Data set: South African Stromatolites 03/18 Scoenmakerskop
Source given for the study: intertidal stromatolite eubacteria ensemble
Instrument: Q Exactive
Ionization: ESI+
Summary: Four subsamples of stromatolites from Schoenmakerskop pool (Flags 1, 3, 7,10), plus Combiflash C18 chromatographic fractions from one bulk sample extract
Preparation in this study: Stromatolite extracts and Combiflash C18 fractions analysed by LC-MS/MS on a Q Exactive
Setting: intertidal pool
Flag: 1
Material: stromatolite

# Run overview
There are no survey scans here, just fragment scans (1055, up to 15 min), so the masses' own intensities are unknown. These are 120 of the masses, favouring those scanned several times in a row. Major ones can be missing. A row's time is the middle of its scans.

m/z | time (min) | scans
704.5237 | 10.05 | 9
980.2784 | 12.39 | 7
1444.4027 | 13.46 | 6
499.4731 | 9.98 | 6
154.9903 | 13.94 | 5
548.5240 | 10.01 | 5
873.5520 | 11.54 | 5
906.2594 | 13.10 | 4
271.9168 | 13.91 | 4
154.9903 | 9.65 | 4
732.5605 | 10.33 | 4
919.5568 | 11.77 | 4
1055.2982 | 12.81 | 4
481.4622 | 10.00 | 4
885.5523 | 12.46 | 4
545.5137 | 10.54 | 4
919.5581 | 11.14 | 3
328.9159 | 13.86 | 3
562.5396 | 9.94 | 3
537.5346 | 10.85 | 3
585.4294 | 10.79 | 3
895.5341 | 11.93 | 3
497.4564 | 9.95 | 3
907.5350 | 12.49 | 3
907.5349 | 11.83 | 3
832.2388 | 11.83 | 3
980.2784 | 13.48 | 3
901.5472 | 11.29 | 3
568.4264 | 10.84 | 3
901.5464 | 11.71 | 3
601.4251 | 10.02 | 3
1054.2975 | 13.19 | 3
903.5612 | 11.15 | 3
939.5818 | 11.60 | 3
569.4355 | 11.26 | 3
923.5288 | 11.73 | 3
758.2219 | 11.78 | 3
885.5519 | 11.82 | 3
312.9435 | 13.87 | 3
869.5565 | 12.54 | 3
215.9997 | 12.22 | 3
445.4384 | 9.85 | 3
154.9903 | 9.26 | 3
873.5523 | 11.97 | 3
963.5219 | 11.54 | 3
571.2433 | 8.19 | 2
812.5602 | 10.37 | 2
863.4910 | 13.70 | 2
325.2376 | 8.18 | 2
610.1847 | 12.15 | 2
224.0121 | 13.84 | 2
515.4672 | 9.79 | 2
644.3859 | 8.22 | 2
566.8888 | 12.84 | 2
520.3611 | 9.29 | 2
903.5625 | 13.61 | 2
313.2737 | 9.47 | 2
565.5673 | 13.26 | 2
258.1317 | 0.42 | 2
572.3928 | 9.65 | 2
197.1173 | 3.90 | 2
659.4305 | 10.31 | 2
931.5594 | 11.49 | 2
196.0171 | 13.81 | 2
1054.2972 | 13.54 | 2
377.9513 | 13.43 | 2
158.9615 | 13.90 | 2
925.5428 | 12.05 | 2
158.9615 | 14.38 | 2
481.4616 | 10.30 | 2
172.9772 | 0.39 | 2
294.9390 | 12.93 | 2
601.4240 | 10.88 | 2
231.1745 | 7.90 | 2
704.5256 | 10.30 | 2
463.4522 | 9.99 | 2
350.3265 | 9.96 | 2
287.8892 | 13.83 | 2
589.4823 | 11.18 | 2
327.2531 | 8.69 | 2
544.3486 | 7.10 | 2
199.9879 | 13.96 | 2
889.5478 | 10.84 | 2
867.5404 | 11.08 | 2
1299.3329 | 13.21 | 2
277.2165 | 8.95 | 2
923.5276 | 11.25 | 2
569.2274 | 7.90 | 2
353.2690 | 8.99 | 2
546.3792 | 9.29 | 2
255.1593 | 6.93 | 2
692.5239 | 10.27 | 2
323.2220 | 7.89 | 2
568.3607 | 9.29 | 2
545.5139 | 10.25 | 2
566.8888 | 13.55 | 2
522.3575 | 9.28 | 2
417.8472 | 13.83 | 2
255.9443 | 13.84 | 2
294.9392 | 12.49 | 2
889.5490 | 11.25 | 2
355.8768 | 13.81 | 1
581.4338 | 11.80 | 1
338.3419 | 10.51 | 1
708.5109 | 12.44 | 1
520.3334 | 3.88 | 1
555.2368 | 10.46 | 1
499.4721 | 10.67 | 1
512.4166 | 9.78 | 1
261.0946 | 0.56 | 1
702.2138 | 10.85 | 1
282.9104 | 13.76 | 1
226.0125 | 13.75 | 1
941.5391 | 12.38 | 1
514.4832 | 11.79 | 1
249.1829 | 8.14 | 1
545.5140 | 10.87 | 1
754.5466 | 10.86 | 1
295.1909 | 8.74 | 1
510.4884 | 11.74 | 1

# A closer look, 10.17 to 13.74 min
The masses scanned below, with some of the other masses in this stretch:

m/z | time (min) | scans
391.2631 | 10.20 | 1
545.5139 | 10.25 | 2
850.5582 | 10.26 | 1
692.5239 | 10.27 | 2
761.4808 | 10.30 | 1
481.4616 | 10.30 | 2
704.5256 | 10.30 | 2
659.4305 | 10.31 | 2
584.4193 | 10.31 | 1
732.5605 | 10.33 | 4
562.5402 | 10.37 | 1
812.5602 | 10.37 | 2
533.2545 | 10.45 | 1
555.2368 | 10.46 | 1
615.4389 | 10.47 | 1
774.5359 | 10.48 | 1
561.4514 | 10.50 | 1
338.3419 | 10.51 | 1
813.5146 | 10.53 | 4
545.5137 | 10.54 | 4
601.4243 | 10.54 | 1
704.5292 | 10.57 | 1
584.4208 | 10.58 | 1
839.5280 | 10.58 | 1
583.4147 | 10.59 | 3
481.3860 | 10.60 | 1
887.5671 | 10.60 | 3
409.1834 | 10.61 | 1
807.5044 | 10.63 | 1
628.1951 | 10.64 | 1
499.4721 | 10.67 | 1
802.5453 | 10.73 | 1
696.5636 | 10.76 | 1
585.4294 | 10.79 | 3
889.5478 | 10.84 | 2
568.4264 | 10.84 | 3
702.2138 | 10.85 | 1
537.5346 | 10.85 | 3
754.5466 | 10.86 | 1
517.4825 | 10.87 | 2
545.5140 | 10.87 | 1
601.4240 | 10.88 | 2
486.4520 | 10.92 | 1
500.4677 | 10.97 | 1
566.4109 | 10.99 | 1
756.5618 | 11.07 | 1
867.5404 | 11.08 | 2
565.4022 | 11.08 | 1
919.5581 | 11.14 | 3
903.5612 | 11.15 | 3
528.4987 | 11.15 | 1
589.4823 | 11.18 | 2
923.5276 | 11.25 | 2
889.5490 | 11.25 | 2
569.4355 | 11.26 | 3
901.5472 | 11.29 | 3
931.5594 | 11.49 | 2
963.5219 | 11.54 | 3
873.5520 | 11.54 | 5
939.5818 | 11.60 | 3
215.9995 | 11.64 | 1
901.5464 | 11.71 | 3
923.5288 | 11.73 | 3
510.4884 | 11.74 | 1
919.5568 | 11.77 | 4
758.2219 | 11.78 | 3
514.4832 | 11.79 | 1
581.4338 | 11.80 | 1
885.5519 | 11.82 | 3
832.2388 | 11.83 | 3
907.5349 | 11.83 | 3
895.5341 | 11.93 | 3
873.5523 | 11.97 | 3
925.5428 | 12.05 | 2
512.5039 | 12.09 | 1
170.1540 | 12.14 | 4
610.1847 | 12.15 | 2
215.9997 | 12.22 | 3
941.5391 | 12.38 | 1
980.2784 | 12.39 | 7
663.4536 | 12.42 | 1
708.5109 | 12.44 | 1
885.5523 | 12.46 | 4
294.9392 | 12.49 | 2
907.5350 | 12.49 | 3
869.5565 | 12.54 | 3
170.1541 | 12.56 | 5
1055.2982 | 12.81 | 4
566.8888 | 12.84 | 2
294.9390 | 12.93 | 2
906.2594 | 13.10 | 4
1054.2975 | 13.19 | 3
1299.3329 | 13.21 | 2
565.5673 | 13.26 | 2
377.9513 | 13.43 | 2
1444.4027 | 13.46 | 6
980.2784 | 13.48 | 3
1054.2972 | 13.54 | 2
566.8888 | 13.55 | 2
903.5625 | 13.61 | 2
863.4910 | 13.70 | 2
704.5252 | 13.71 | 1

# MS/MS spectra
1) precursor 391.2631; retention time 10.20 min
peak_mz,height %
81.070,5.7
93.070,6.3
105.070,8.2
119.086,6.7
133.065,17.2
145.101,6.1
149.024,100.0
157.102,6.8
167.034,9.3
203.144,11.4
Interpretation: Ion formula probably C27H35O2+. Much of the strong signal is not assigned to this ion.

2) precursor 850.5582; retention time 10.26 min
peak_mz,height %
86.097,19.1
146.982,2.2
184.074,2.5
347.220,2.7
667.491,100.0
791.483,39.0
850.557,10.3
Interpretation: Ion formula probably C45H82NNaO10P+.
Annotated peaks: 850.557 C45H82NNaO10P+ (precursor) | 791.483 C42H73NaO10P+ | 86.097 C5H12N+

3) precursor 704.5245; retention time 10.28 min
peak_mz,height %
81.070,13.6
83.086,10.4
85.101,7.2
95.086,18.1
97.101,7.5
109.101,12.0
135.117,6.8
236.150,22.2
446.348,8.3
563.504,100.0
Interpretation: phosphatidylethanolamine; PE 33:1; C38H74NO8P; [M+H]+.
Annotated peaks: 563.504 C36H67O4+ | 236.150 C10H22NO5+ | 135.117 C10H15+ | 109.101 C8H13+ | 97.101 C7H13+ | 95.086 C7H11+ | 85.101 C6H13+ | 83.086 C6H11+ | 81.070 C6H9+

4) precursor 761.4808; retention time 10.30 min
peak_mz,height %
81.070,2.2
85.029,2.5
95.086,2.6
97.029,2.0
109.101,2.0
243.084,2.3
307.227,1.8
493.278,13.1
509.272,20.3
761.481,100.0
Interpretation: Fragments with one fitting formula: 109.101 C8H13+, 97.029 C5H5O2+, 95.086 C7H11+, 85.029 C4H5O2+, 81.070 C6H9+. No confident formula. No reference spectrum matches.

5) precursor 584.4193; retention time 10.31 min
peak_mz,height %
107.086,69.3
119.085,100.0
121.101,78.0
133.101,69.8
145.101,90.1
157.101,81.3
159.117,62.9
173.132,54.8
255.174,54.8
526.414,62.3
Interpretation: Fragments with one fitting formula: 173.132 C13H17+, 159.117 C12H15+, 157.101 C12H13+, 145.101 C11H13+, 133.101 C10H13+, 121.101 C9H13+, 119.085 C9H11+, 107.086 C8H11+. No confident formula. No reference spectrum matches.

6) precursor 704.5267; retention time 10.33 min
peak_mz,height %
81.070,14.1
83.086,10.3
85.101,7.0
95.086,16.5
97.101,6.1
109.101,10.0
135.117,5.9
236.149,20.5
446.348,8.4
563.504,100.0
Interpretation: Fragments with one fitting formula: 135.117 C10H15+, 109.101 C8H13+, 97.101 C7H13+, 95.086 C7H11+, 85.101 C6H13+, 83.086 C6H11+, 81.070 C6H9+. Ranked ion formulas (unconfirmed): C45H70NO5+ 0.18. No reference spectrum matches.

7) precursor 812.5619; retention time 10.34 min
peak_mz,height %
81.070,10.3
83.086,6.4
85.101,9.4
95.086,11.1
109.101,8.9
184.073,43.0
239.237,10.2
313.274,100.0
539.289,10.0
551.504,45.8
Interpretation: Fragments with one fitting formula: 109.101 C8H13+, 95.086 C7H11+, 85.101 C6H13+, 83.086 C6H11+, 81.070 C6H9+. No confident formula. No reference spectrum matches.

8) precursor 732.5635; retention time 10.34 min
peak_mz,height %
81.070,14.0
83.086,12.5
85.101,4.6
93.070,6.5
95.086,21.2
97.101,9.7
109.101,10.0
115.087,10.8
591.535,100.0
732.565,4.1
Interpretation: Fragments with one fitting formula: 115.087 C5H11N2O+, 109.101 C8H13+, 97.101 C7H13+, 95.086 C7H11+, 93.070 C7H9+, 83.086 C6H11+, 81.070 C6H9+. No confident formula. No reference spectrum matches.

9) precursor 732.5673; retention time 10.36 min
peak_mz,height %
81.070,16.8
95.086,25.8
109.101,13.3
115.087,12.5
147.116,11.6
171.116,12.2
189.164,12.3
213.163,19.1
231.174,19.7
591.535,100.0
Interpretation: Fragments with one fitting formula: 171.116 C13H15+, 115.087 C5H11N2O+, 109.101 C8H13+, 95.086 C7H11+, 81.070 C6H9+. Ranked ion formulas (unconfirmed): C46H74N3O4+ 0.09. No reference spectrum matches.

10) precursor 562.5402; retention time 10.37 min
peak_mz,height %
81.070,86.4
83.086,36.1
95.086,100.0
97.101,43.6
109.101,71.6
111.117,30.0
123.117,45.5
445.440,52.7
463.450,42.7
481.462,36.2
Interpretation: Ion formula probably C33H72NO5+. Another ion of the same compound would help confirm this.
Annotated peaks: 481.462 C31H61O3+ | 463.450 C31H59O2+ | 445.440 C31H57O+ | 123.117 C9H15+ | 111.117 C8H15+ | 109.101 C8H13+ | 97.101 C7H13+ | 95.086 C7H11+ | 83.086 C6H11+ | 81.070 C6H9+

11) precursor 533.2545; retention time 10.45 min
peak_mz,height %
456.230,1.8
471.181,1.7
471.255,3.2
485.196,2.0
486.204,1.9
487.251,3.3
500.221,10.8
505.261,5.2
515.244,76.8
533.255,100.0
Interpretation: C33H33N4O3+; most likely C33H32N4O3 as [M+H]+. No structure assigned. Likely class: Tetrapyrroles and derivatives.
Annotated peaks: 533.255 C33H33N4O3+ (precursor) | 515.244 C33H31N4O2+ | 505.261 C32H33N4O2+ | 500.221 C32H28N4O2+• | 471.255 C32H31N4+

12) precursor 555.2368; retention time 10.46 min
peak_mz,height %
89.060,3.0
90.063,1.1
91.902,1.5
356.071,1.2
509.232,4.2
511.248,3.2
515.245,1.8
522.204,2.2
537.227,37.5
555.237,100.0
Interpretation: Elutes with scan 11, and together they fit one molecule, C33H32N4O3, as [M+H]+ there and [M+Na]+ here. So this ion is probably C33H32N4NaO3+.
Annotated peaks: 555.237 C33H32N4NaO3+ (precursor) | 537.227 C33H30N4NaO2+ | 515.245 C33H31N4O2+ | 511.248 C32H32N4NaO+ | 509.232 C32H30N4NaO+

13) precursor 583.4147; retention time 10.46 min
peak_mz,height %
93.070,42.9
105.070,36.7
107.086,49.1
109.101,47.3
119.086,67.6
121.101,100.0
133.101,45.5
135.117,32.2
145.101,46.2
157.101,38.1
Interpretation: Ion formula probably C40H55O3+.
Annotated peaks: 157.101 C12H13+ | 145.101 C11H13+ | 135.117 C10H15+ | 133.101 C10H13+ | 121.101 C9H13+ | 119.086 C9H11+ | 109.101 C8H13+ | 107.086 C8H11+ | 105.070 C8H9+ | 93.070 C7H9+

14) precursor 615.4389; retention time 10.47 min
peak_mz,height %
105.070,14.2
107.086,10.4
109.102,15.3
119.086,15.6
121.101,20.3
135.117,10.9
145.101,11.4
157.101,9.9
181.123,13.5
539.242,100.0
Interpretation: Fragments with one fitting formula: 157.101 C12H13+, 145.101 C11H13+, 135.117 C10H15+, 121.101 C9H13+, 119.086 C9H11+, 109.102 C8H13+, 107.086 C8H11+, 105.070 C8H9+. No confident formula. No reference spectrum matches.

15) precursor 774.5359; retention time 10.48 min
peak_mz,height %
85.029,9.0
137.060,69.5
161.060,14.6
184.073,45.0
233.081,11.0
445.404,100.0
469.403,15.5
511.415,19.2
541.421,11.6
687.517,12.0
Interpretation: Fragments with one fitting formula: 137.060 C8H9O2+, 85.029 C4H5O2+. No confident formula. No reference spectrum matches.

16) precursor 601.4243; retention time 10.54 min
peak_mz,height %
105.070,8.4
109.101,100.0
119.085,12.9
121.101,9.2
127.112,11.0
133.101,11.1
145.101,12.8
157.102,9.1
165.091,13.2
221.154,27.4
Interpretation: Composition C40H57O4+; not identified further. Likely class: Prenol lipids.
Annotated peaks: 221.154 C14H21O2+ | 165.091 C10H13O2+ | 157.102 C12H13+ | 145.101 C11H13+ | 133.101 C10H13+ | 127.112 C8H15O+ | 121.101 C9H13+ | 119.085 C9H11+ | 109.101 C8H13+ | 105.070 C8H9+

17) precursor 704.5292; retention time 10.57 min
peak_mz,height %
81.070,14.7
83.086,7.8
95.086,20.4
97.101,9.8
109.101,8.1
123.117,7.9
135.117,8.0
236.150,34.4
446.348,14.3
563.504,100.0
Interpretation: Fragments with one fitting formula: 135.117 C10H15+, 123.117 C9H15+, 109.101 C8H13+, 97.101 C7H13+, 95.086 C7H11+, 83.086 C6H11+, 81.070 C6H9+. No confident formula. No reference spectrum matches.

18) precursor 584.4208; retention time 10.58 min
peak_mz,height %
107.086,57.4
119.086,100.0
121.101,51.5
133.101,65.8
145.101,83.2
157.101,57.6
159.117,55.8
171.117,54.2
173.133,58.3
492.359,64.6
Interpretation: Fragments with one fitting formula: 173.133 C13H17+, 171.117 C13H15+, 159.117 C12H15+, 157.101 C12H13+, 145.101 C11H13+, 133.101 C10H13+, 121.101 C9H13+, 119.086 C9H11+, 107.086 C8H11+. Ranked ion formulas (unconfirmed): C38H54N3O2+ 0.12. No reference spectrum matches.

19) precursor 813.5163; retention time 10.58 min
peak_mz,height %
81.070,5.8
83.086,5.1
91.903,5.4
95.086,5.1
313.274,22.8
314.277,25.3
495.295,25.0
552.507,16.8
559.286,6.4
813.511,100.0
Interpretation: Fragments with one fitting formula: 95.086 C7H11+, 83.086 C6H11+, 81.070 C6H9+. No confident formula. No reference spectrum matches.

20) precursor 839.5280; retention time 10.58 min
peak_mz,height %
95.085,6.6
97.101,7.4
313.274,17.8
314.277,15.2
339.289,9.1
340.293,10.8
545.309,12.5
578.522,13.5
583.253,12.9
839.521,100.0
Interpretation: Fragments with one fitting formula: 97.101 C7H13+, 95.085 C7H11+. No confident formula. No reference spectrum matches.

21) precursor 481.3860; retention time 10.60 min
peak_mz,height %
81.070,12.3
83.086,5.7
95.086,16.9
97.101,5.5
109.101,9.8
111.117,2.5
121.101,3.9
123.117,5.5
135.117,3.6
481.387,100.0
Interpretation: Ion formula probably C27H54NaO5+. Another ion of the same compound would help confirm this.
Annotated peaks: 481.387 C27H54NaO5+ (precursor) | 135.117 C10H15+ | 123.117 C9H15+ | 121.101 C9H13+ | 111.117 C8H15+ | 109.101 C8H13+ | 97.101 C7H13+ | 95.086 C7H11+ | 83.086 C6H11+ | 81.070 C6H9+

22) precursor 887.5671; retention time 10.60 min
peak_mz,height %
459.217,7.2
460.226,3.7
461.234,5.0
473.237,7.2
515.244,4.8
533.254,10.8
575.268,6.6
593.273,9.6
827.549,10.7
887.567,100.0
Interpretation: Ion formula probably C55H75N4O6+. Likely class: Tetrapyrroles and derivatives.
Annotated peaks: 887.567 C55H75N4O6+ (precursor) | 827.549 C53H71N4O4+ | 575.268 C37H37NO5+• | 533.254 C33H33N4O3+ | 459.217 C29H31O5+

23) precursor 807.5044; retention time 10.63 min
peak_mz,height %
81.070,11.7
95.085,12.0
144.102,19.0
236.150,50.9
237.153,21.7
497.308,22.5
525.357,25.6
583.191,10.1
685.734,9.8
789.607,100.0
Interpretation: Fragments with one fitting formula: 144.102 C7H14NO2+, 95.085 C7H11+, 81.070 C6H9+. No confident formula. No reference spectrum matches.

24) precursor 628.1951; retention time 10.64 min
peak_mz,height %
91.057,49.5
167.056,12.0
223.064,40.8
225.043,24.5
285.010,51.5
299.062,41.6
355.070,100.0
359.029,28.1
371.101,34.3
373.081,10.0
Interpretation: Reads as siloxane background ion.

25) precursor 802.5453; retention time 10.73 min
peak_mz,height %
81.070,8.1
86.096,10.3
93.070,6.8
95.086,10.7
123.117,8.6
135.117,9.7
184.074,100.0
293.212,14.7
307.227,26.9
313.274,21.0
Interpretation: Fragments with one fitting formula: 135.117 C10H15+, 123.117 C9H15+, 95.086 C7H11+, 93.070 C7H9+, 86.096 C5H12N+, 81.070 C6H9+. No confident formula. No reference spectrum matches.

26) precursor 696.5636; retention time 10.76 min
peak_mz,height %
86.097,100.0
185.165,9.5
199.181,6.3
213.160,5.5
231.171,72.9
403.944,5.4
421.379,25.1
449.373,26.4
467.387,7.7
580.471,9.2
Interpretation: C38H74N5O6+; most likely C38H70N4O6 as [M+NH4]+. No structure assigned.
Annotated peaks: 421.379 C26H49N2O2+ | 231.171 C11H23N2O3+ | 213.160 C11H21N2O2+ | 199.181 C11H23N2O+ | 185.165 C10H21N2O+ | 86.097 C5H12N+

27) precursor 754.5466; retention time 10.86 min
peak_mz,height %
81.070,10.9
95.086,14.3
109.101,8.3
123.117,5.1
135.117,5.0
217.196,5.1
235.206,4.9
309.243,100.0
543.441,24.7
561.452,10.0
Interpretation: Ion formula probably C42H76NO10+. The call may need more than this one scan.
Annotated peaks: 561.452 C35H61O5+ | 543.441 C35H59O4+ | 309.243 C19H33O3+ | 235.206 C16H27O+ | 217.196 C16H25+ | 135.117 C10H15+ | 123.117 C9H15+ | 109.101 C8H13+ | 95.086 C7H11+ | 81.070 C6H9+

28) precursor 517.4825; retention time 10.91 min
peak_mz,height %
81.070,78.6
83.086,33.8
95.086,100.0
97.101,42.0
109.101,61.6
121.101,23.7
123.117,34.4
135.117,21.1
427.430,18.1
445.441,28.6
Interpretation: C31H65O5+; most likely C31H64O5 as [M+H]+. No structure assigned. Likely class: Fatty Acyls.
Annotated peaks: 445.441 C31H57O+ | 427.430 C31H55+ | 135.117 C10H15+ | 123.117 C9H15+ | 121.101 C9H13+ | 109.101 C8H13+ | 97.101 C7H13+ | 95.086 C7H11+ | 83.086 C6H11+ | 81.070 C6H9+

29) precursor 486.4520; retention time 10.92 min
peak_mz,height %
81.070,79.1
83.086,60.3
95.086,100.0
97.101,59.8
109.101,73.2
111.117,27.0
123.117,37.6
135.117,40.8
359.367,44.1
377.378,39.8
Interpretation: C29H60NO4+; most likely C29H56O4 as [M+NH4]+. No structure assigned. Likely class: Glycerolipids.
Annotated peaks: 377.378 C26H49O+ | 359.367 C26H47+ | 135.117 C10H15+ | 123.117 C9H15+ | 111.117 C8H15+ | 109.101 C8H13+ | 97.101 C7H13+ | 95.086 C7H11+ | 83.086 C6H11+ | 81.070 C6H9+

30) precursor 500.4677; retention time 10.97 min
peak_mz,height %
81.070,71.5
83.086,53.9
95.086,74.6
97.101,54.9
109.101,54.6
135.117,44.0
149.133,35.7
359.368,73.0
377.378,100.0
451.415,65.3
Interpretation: C30H62NO4+; most likely C30H58O4 as [M+NH4]+. No structure assigned. Likely class: Glycerolipids.
Annotated peaks: 451.415 C29H55O3+ | 149.133 C11H17+ | 135.117 C10H15+ | 109.101 C8H13+ | 97.101 C7H13+ | 95.086 C7H11+ | 83.086 C6H11+ | 81.070 C6H9+

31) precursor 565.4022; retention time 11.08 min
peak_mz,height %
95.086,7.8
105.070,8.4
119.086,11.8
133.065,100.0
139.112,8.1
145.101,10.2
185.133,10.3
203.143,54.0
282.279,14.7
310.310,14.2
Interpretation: Level 3: C40H52O2 | [M+H]+ | Canthaxanthin (Euglenanone) or isomer | CC(C=CC=C(C)C=CC1=C(C)C(=O)CCC1(C)C)=CC=CC=C(C)C=CC=C(C)C=CC1=C(C)C(=O)CCC1(C)C. Compound class: Prenol lipids.
Annotated peaks: 203.143 C14H19O+ | 185.133 C14H17+ | 145.101 C11H13+ | 139.112 C9H15O+ | 133.065 C9H9O+ | 119.086 C9H11+ | 105.070 C8H9+ | 95.086 C7H11+

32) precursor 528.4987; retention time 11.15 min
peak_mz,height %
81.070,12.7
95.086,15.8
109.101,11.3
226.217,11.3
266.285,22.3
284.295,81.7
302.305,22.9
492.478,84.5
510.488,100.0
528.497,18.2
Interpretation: C32H66NO4+; most likely C32H65NO4 as [M+H]+. No structure assigned. Likely class: Sphingolipids.
Annotated peaks: 528.497 C32H66NO4+ (precursor) | 510.488 C32H64NO3+ | 492.478 C32H62NO2+ | 302.305 C18H40NO2+ | 284.295 C18H38NO+ | 266.285 C18H36N+ | 226.217 C14H28NO+ | 109.101 C8H13+ | 95.086 C7H11+ | 81.070 C6H9+

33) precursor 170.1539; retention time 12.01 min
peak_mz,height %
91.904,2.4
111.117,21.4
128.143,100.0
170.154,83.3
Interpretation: C10H20NO+; most likely C10H19NO as [M+H]+. No structure assigned.
Annotated peaks: 170.154 C10H20NO+ (precursor) | 128.143 C8H18N+ | 111.117 C8H15+

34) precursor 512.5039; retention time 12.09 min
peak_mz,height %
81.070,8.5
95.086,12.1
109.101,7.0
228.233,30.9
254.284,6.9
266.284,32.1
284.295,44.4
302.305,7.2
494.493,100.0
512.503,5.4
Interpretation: C32H66NO3+; most likely C32H65NO3 as [M+H]+. No structure assigned. Likely class: Sphingolipids.
Annotated peaks: 512.503 C32H66NO3+ (precursor) | 494.493 C32H64NO2+ | 302.305 C18H40NO2+ | 284.295 C18H38NO+ | 266.284 C18H36N+ | 254.284 C17H36N+ | 228.233 C14H30NO+ | 109.101 C8H13+ | 95.086 C7H11+ | 81.070 C6H9+

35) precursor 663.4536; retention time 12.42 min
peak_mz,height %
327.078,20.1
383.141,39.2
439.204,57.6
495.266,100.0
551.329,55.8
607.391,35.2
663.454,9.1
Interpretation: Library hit: Tris(2,4-di-tert-butylphenyl)phosphate; C42H63O4P; [M+H]+; CC(C)(C)c1cc(C(C)(C)C)ccc1OP(=O)(Oc1ccc(C(C)(C)C)cc1C(C)(C)C)Oc1ccc(C(C)(C)C)cc1C(C)(C)C. Stereochemistry is not determined. Compound class: Organic acids and derivatives > Organic phosphoric acids and derivatives.
Annotated peaks: 663.454 C42H64O4P+ (precursor) | 607.391 C38H56O4P+ | 551.329 C34H48O4P+ | 495.266 C30H40O4P+ | 439.204 C26H32O4P+ | 383.141 C22H24O4P+

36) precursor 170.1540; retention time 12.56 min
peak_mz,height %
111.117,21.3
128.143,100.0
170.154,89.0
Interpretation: C10H20NO+; most likely C10H19NO as [M+H]+. No structure assigned.
Annotated peaks: 170.154 C10H20NO+ (precursor) | 128.143 C8H18N+ | 111.117 C8H15+

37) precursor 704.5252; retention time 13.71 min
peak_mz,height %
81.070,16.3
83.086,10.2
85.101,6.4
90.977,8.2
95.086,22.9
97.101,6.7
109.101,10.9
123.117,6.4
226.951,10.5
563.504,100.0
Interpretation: [M+H]+ of PE 33:1, C38H74NO8P (rule-based lipid annotation).
Annotated peaks: 563.504 C36H67O4+ | 123.117 C9H15+ | 109.101 C8H13+ | 97.101 C7H13+ | 95.086 C7H11+ | 85.101 C6H13+ | 83.086 C6H11+ | 81.070 C6H9+

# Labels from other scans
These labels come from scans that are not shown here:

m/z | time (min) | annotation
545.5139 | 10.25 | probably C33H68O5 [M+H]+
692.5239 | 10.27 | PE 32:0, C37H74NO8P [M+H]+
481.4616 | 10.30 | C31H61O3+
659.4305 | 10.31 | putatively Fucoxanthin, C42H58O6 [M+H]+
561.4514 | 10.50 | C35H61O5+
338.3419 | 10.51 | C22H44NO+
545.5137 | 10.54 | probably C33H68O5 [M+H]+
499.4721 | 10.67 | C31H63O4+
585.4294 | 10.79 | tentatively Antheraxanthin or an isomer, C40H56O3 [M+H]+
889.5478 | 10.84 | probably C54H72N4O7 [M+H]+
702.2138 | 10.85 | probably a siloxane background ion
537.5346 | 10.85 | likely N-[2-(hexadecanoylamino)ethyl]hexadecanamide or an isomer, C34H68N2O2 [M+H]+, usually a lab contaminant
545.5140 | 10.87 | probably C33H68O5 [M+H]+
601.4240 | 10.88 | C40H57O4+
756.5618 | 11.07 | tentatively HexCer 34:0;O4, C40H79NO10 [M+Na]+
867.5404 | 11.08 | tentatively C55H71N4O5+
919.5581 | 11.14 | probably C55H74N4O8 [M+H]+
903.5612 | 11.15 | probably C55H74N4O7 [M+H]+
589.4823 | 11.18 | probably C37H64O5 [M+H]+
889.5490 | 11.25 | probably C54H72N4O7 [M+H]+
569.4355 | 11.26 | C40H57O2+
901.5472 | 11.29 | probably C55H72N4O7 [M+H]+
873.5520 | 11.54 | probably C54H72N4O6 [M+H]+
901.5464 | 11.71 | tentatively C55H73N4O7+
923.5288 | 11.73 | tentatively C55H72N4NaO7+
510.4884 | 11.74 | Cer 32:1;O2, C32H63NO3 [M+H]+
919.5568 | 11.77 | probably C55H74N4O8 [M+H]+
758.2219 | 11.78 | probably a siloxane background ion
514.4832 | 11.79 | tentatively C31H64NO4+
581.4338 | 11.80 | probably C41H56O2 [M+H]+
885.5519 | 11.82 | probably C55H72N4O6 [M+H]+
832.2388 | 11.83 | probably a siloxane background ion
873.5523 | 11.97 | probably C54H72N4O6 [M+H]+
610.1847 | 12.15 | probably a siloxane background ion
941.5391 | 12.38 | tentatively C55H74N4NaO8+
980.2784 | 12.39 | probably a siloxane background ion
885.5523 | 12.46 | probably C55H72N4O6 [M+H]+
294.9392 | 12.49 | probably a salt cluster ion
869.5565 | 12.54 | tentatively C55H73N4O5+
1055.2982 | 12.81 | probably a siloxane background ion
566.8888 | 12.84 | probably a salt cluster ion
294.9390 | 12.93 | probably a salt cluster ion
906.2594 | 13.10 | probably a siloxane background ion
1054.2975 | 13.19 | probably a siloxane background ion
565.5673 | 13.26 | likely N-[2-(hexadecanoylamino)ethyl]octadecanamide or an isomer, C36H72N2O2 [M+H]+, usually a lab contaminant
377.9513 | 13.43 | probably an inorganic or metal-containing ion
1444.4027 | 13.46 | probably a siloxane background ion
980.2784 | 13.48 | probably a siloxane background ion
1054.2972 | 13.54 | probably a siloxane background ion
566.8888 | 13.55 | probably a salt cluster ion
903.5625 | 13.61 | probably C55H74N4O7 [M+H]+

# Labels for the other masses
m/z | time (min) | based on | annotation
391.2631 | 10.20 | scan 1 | tentatively C27H35O2+ (the spectrum may be mixed)
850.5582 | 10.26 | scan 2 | tentatively C45H82NNaO10P+
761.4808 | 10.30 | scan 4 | unlabelled
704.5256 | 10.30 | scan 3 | PE 33:1, C38H74NO8P [M+H]+
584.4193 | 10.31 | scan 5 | unlabelled
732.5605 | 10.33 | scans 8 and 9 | unlabelled
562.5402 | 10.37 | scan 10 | tentatively C33H72NO5+
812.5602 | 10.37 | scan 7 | unlabelled
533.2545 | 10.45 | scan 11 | probably C33H32N4O3 [M+H]+
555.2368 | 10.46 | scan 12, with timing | probably [M+Na]+ of the molecule that gives 533.2545 (C33H32N4O3)
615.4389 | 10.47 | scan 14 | unlabelled
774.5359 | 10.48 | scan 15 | unlabelled
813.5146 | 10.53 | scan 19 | unlabelled
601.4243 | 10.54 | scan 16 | C40H57O4+
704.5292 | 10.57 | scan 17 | unlabelled
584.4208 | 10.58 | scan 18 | unlabelled
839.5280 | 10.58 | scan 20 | unlabelled
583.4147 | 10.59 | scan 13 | tentatively C40H55O3+
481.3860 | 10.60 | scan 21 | tentatively C27H54NaO5+
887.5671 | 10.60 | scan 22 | tentatively C55H75N4O6+
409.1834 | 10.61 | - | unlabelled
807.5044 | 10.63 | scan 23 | unlabelled
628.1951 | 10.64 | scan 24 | probably a siloxane background ion
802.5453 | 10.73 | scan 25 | unlabelled
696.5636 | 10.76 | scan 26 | probably C38H70N4O6 [M+NH4]+
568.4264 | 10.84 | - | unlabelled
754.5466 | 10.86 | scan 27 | tentatively C42H76NO10+
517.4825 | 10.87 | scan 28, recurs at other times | probably C31H64O5 [M+H]+ (perhaps background, or a peak's tail)
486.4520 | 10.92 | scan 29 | probably C29H56O4 [M+NH4]+
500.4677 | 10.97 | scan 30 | probably C30H58O4 [M+NH4]+
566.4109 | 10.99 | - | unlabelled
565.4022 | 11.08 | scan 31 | tentatively Canthaxanthin (Euglenanone) or an isomer, C40H52O2 [M+H]+
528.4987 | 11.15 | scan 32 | probably C32H65NO4 [M+H]+
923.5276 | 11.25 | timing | probably [M+Na]+ of the molecule that gives 901.5472 (C55H72N4O7)
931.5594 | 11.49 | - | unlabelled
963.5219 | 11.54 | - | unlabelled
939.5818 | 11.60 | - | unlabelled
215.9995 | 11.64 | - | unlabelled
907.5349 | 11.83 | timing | probably [M+Na]+ of the molecule that gives 885.5519 (C55H72N4O6)
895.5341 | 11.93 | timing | probably [M+Na]+ of the molecule that gives 873.5523 (C54H72N4O6)
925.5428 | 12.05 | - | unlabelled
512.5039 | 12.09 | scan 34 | probably C32H65NO3 [M+H]+
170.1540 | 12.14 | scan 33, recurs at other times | probably C10H19NO [M+H]+ (perhaps background, or a peak's tail)
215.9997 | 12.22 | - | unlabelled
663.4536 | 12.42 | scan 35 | putatively Tris(2,4-di-tert-butylphenyl)phosphate, C42H63O4P [M+H]+, usually a lab contaminant
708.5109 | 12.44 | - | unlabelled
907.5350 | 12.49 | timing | probably [M+Na]+ of the molecule that gives 885.5523 (C55H72N4O6)
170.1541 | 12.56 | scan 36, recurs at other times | probably C10H19NO [M+H]+ (perhaps background, or a peak's tail)
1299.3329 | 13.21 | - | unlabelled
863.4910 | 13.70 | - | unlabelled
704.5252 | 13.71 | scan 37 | PE 33:1, C38H74NO8P [M+H]+

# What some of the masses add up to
- At 10.45 min, 2 masses probably come from one molecule, C33H32N4O3: 533.2545 [M+H]+ and 555.2368 [M+Na]+.
- At 11.29 min, 2 masses probably come from one molecule, C55H72N4O7: 901.5472 [M+H]+ and 923.5276 [M+Na]+.
- At 11.82 min, 2 masses probably come from one molecule, C55H72N4O6: 885.5519 [M+H]+ and 907.5349 [M+Na]+.
- At 11.97 min, 2 masses probably come from one molecule, C54H72N4O6: 873.5523 [M+H]+ and 895.5341 [M+Na]+.
- At 12.46 min, 2 masses probably come from one molecule, C55H72N4O6: 885.5523 [M+H]+ and 907.5350 [M+Na]+.